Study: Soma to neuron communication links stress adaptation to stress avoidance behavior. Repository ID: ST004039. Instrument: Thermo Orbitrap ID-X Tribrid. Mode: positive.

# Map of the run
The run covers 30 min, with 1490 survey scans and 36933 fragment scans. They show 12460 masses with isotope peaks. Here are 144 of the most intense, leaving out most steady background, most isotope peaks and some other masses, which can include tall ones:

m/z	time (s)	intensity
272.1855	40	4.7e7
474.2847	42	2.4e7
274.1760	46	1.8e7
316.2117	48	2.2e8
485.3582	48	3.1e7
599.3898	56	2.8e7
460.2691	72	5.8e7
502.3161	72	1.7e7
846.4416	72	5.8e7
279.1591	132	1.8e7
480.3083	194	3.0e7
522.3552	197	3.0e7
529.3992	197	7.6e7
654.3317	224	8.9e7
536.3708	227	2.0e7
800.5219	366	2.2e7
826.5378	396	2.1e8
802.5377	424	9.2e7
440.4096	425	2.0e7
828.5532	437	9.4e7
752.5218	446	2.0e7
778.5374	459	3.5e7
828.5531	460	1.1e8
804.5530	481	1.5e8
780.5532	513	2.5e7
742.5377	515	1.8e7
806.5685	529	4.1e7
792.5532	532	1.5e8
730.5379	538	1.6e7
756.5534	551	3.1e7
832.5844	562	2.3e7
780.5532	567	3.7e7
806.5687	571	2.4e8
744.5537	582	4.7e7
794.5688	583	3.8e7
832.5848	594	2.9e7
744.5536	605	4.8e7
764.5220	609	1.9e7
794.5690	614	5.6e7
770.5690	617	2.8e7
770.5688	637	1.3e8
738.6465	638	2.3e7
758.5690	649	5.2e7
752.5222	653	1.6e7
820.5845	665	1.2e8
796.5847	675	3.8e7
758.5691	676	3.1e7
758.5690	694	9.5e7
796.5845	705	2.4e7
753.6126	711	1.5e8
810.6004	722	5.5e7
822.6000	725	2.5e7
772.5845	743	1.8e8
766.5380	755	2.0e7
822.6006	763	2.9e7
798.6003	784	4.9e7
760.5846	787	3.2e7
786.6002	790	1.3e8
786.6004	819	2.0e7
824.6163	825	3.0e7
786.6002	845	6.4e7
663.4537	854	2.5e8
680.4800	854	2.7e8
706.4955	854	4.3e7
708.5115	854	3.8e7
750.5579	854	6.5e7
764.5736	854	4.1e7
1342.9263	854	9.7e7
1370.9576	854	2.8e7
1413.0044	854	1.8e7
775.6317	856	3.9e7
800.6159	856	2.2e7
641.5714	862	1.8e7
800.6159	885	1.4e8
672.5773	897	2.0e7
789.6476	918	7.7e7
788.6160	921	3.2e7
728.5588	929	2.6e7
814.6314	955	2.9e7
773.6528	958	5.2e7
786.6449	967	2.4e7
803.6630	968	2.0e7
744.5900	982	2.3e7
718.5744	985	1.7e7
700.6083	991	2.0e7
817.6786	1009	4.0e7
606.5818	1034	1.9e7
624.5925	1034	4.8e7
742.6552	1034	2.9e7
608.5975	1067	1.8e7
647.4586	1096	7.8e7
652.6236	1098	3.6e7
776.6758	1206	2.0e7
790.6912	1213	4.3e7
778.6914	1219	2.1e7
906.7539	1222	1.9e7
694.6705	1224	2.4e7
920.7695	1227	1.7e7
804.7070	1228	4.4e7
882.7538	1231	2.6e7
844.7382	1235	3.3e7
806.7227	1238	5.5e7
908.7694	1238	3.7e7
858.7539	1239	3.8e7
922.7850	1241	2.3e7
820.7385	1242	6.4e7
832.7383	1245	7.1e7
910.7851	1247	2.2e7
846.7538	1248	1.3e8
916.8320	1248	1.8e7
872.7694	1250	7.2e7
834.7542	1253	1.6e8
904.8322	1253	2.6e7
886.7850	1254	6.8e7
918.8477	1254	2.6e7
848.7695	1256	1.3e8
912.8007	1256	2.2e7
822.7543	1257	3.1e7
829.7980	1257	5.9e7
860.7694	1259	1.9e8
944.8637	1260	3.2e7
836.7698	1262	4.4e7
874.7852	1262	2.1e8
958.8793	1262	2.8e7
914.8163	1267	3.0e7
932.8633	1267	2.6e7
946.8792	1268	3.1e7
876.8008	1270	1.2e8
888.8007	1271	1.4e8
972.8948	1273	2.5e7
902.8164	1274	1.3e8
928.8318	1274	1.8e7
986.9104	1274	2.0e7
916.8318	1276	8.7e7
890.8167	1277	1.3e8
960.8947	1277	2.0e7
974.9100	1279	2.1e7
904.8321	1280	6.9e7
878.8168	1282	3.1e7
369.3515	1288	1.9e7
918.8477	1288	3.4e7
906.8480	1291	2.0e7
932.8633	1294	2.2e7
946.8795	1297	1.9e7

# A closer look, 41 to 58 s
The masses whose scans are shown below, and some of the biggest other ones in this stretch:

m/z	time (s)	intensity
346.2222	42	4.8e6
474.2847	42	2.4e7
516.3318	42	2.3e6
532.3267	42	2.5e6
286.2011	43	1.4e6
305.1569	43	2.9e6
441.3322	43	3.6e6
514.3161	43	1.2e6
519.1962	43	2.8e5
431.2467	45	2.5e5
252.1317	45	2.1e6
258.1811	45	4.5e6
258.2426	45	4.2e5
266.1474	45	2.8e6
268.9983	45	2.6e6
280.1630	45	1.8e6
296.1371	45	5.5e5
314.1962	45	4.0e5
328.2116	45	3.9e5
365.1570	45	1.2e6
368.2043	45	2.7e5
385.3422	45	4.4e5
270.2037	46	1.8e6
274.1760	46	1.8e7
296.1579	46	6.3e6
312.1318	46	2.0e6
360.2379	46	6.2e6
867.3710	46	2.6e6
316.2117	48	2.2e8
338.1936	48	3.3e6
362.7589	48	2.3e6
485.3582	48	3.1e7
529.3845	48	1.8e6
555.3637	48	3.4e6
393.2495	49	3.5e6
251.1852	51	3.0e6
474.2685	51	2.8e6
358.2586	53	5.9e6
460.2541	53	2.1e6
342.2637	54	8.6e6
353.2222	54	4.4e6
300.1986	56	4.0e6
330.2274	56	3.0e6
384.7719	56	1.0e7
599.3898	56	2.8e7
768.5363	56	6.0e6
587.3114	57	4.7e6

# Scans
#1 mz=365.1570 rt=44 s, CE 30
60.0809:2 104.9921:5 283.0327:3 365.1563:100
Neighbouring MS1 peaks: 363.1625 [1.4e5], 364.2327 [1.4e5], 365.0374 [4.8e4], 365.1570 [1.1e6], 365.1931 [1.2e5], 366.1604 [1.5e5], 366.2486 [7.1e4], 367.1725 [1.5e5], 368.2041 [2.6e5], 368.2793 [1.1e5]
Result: Best ion formula, uncertain: C14H30KO8+. Another ion of the same compound would help confirm this.

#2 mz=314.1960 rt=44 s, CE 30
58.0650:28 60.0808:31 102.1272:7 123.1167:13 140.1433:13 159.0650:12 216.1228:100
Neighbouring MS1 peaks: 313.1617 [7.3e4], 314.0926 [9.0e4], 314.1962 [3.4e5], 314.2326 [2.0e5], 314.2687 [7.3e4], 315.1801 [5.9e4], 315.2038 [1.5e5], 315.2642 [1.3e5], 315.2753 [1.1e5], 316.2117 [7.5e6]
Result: Best ion formula, uncertain: C16H28NO5+. The spectrum may be mixed.
Peak assignments:
  58.0650 = C3H8N+
  60.0808 = C3H10N+
  102.1272 = C6H16N+
  123.1167 = C9H15+
  140.1433 = C9H18N+
  159.0650 = C7H11O4+
  216.1228 = C10H18NO4+ (loss of C6H10O)

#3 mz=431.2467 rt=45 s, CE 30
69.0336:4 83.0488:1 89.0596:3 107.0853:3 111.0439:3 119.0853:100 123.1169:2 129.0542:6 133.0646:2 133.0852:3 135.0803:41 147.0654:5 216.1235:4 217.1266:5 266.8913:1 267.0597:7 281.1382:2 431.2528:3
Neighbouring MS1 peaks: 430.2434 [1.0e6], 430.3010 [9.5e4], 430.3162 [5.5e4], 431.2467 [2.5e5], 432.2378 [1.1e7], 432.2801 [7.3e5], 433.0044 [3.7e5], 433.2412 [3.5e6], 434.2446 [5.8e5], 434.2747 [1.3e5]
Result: The ion is C21H36NO8+. The selected precursor is its M+1 isotope peak.

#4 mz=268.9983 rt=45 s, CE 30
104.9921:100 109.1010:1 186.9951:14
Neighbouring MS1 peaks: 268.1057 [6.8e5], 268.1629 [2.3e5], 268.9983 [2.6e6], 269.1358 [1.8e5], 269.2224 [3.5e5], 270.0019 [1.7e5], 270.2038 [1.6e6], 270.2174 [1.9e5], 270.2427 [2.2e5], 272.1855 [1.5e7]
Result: Reads as salt cluster ion (C6H9O6Na4+). This scan alone may not settle the call.

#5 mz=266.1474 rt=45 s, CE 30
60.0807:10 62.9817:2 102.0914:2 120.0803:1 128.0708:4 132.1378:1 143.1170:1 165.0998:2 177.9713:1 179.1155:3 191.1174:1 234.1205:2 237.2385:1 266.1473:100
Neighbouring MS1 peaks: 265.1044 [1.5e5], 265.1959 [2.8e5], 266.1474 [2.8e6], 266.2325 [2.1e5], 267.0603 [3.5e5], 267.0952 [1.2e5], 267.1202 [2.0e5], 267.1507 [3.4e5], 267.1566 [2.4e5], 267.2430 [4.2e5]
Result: Losses from the precursor: CH4O to 234.1205. By mass alone: 132.1378 C7H18NO+, 128.0708 C6H10NO2+, 102.0914 C5H12NO+, 60.0807 C3H10N+. Formula candidates: C11H21N3NaO3+, score 0.16. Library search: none.

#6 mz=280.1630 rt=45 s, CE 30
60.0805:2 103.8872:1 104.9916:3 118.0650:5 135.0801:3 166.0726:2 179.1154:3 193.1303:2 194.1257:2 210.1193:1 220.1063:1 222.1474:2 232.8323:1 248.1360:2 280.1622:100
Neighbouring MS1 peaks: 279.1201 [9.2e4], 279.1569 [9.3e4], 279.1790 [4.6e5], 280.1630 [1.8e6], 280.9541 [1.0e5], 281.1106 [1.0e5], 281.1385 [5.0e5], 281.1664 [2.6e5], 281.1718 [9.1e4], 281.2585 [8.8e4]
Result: Best ion formula, uncertain: C12H23N3NaO3+. Another ion of the same compound would help confirm this.
Peak assignments:
  60.0805 = C3H10N+
  118.0650 = C8H8N+
  135.0801 = C9H11O+
  179.1154 = C8H16N2NaO+
  193.1303 = C9H18N2NaO+ (loss of C3H5NO2)
  194.1257 = C8H17N3NaO+ (loss of C4H6O2)
  248.1360 = C11H19N3NaO2+ (loss of CH4O)
  280.1622 = precursor

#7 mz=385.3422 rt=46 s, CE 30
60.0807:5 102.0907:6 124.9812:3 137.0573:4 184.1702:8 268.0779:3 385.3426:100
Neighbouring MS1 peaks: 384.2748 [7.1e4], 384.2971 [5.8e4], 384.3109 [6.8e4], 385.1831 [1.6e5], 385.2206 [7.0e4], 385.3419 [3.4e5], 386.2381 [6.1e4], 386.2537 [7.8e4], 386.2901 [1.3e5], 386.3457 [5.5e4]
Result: Best ion formula, uncertain: C22H45N2O3+. This scan alone may not settle the call.
Peak assignments:
  60.0807 = C3H10N+
  102.0907 = C5H12NO+
  184.1702 = C11H22NO+
  385.3426 = precursor

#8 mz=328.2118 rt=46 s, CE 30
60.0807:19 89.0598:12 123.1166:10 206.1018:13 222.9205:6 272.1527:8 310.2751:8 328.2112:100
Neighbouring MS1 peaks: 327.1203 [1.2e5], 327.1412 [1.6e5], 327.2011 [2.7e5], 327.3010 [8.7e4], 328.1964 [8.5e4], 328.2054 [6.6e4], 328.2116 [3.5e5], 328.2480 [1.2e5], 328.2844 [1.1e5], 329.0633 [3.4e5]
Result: Best ion formula, uncertain: C17H30NO5+. This scan alone may not settle the call. The spectrum may be mixed.
Peak assignments:
  60.0807 = C3H10N+
  123.1166 = C9H15+
  206.1018 = C8H16NO5+
  328.2112 = precursor

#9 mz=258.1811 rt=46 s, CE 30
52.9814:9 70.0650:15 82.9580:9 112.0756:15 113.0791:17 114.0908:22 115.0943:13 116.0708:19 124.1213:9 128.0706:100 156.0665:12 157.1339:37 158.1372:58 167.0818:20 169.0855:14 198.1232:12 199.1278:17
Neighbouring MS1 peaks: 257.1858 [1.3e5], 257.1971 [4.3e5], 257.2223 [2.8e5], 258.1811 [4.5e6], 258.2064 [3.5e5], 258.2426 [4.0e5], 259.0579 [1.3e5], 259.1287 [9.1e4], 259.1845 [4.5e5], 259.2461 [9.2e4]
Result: Comes out with scan 6, and together they fit one molecule, C12H23N3O3, as [M+Na]+ there and [M+H]+ here. So this ion is probably C12H24N3O3+.
Peak assignments:
  70.0650 = C4H8N+
  112.0756 = C6H10NO+
  114.0908 = C6H12NO+
  116.0708 = C5H10NO2+
  128.0706 = C6H10NO2+
  157.1339 = C8H17N2O+
  169.0855 = C9H13O3+ (loss of C3H11N3)
  198.1232 = C9H16N3O2+ (loss of C3H8O)

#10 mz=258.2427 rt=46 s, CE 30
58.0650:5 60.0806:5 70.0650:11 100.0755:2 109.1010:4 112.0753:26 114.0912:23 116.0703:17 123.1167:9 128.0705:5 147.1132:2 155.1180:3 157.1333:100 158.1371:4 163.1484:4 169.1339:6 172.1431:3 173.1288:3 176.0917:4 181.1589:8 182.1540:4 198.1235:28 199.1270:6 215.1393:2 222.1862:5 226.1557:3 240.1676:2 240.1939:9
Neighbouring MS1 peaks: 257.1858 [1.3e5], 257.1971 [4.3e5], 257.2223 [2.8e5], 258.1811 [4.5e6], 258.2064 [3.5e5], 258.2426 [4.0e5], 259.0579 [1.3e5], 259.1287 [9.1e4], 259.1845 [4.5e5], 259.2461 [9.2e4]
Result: Best ion formula, uncertain: C15H32NO2+. This scan alone may not settle the call. The spectrum may be mixed.

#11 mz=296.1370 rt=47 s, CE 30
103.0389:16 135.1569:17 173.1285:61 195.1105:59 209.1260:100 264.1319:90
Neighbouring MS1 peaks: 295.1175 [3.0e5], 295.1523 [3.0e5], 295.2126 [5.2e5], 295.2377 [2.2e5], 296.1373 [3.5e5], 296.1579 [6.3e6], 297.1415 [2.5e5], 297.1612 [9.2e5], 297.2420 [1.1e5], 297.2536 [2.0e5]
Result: Comes out with scan 6, and together they fit one molecule, C12H23N3O3, as [M+Na]+ there and [M+K]+ here. Without that clue: By mass alone: 173.1285 C8H17N2O2+, 103.0389 C4H7O3+. Formula: undetermined. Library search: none. The spectrum may be mixed.

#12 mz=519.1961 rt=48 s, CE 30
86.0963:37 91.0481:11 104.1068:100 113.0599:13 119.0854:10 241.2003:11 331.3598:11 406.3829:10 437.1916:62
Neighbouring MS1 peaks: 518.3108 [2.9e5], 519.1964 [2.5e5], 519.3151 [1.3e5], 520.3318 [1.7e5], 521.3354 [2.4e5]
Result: By mass alone: 119.0854 C9H11+, 113.0599 C6H9O2+, 104.1068 C5H14NO+, 86.0963 C5H12N+. Often a marker: 104.1068 (choline), 86.0963 (leucine or isoleucine immonium); isomers are possible. Formula: undetermined. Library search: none.

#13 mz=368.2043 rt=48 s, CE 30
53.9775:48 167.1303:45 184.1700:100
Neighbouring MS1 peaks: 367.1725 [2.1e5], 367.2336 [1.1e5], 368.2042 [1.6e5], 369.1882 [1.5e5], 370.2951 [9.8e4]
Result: Best ion formula, uncertain: C17H31NNaO6+. Another ion of the same compound would help confirm this.
Peak assignments:
  184.1700 = C11H22NO+

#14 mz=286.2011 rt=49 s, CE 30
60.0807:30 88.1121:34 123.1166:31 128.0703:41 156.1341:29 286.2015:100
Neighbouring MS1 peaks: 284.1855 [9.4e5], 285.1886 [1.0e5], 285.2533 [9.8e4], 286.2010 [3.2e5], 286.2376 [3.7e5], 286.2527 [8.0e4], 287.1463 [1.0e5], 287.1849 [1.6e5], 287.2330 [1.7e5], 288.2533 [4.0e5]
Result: The ion is C15H28NO4+. This scan alone may not settle the call. The spectrum may be mixed.
Peak assignments:
  60.0807 = C3H10N+
  88.1121 = C5H14N+
  123.1166 = C9H15+
  128.0703 = C6H10NO2+
  286.2015 = precursor

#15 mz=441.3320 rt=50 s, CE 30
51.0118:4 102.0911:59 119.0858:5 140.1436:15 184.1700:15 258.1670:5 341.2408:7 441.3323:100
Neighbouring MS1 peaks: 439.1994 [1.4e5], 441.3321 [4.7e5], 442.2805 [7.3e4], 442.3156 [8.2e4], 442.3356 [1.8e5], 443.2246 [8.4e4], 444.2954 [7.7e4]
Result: Ion C24H45N2O5+, likely [M+H]+ of C24H44N2O5; structure open. Likely class: Piperidines.
Ranked candidates for C24H44N2O5 [M+H]+:
  CC1(C)CC(OC(=O)CCC(=O)OC2CC(C)(C)N(CCO)C(C)(C)C2)CC(C)(C)N1 (in silico), p=0.12
  other, p=0.88
Peak assignments:
  102.0911 = C5H12NO+
  119.0858 = C9H11+
  140.1436 = C9H18N+
  184.1700 = C11H22NO+
  441.3323 = precursor

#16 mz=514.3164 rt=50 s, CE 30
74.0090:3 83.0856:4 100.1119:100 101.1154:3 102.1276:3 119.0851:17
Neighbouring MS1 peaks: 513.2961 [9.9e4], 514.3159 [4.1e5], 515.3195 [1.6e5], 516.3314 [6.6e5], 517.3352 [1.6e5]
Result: Best ion formula, uncertain: C30H44NO6+.
Peak assignments:
  83.0856 = C6H11+
  100.1119 = C6H14N+
  119.0851 = C9H11+

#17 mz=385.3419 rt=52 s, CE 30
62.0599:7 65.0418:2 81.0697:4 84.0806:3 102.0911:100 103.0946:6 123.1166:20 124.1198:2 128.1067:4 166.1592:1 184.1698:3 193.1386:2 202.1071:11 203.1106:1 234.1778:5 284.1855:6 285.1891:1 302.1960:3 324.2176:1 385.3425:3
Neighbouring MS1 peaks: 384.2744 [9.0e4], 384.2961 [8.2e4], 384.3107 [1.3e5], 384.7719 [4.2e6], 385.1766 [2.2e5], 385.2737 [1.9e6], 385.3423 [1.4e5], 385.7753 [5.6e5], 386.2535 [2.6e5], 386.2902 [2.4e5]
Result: Best ion formula, uncertain: C22H45N2O3+. This scan alone may not settle the call. The spectrum may be mixed.
Peak assignments:
  62.0599 = C2H8NO+
  81.0697 = C6H9+
  102.0911 = C5H12NO+
  123.1166 = C9H15+
  128.1067 = C7H14NO+
  385.3425 = precursor

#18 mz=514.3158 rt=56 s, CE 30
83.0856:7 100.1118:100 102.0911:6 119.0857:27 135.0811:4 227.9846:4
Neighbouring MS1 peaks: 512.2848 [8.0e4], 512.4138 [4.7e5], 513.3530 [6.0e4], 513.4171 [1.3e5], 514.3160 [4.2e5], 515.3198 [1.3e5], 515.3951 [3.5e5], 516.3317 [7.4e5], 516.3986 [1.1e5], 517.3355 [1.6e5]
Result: Best ion formula, uncertain: C30H44NO6+.
Peak assignments:
  83.0856 = C6H11+
  100.1118 = C6H14N+
  102.0911 = C5H12NO+
  119.0857 = C9H11+
  135.0811 = C9H11O+

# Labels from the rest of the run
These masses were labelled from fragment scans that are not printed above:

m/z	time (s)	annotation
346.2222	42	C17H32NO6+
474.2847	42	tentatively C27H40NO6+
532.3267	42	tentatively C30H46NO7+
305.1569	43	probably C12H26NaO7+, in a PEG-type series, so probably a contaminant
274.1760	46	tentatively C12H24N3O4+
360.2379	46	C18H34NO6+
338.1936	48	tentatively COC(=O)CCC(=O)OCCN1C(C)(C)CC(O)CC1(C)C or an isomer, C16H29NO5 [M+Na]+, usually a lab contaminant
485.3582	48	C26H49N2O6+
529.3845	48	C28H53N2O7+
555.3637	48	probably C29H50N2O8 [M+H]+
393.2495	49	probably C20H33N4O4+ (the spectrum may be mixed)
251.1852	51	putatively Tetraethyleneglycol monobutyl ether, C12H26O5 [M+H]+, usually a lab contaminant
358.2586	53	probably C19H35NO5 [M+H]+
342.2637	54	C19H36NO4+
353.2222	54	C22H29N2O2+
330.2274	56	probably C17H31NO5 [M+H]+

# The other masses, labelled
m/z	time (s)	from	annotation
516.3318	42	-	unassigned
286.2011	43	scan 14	probably C15H28NO4+ (the spectrum may be mixed)
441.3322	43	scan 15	probably C24H44N2O5 [M+H]+
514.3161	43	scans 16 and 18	tentatively C30H44NO6+
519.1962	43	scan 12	unassigned
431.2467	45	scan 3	perhaps an isotope peak of C21H36NO8+
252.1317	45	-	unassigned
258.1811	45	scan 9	tentatively C12H24N3O3+, which with 280.1630 and 296.1371 fits [M+H]+ of C12H23N3O3
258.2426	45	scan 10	tentatively C15H32NO2+ (the spectrum may be mixed)
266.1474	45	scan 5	unassigned
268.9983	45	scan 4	probably a salt cluster ion
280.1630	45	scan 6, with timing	probably [M+Na]+ of the molecule that gives 258.1811 (tentatively C12H23N3O3)
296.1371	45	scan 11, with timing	probably [M+K]+ of the molecule that gives 258.1811 (tentatively C12H23N3O3)
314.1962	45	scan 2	tentatively C16H28NO5+ (the spectrum may be mixed)
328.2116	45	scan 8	tentatively C17H30NO5+ (the spectrum may be mixed)
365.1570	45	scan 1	tentatively C14H30KO8+, in a PEG-type series, so probably a contaminant
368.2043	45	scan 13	tentatively C17H31NNaO6+
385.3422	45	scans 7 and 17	tentatively C22H45N2O3+
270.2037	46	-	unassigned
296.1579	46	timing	probably [M+Na]+ of the molecule that gives 274.1760 (tentatively C12H23N3O4)
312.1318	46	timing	probably [M+K]+ of the molecule that gives 274.1760 (tentatively C12H23N3O4)
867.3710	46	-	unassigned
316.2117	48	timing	probably [M+H]+ of the molecule that gives 338.1936 (tentatively COC(=O)CCC(=O)OCCN1C(C)(C)CC(O)CC1(C)C or an isomer), usually a lab contaminant
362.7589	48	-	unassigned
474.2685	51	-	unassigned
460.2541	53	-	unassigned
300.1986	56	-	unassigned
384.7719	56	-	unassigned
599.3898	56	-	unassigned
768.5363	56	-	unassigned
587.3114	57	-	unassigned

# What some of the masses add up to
- At 45 s, 3 masses probably come from one molecule, C12H23N3O3: 258.1811 [M+H]+, 280.1630 [M+Na]+ and 296.1371 [M+K]+.
- At 46 s, 3 masses probably come from one molecule, C12H23N3O4: 274.1760 [M+H]+, 296.1579 [M+Na]+ and 312.1318 [M+K]+.
- At 48 s, 2 masses probably come from one molecule, tentatively COC(=O)CCC(=O)OCCN1C(C)(C)CC(O)CC1(C)C or an isomer (C16H29NO5), usually a lab contaminant: 338.1936 [M+Na]+ and 316.2117 [M+H]+.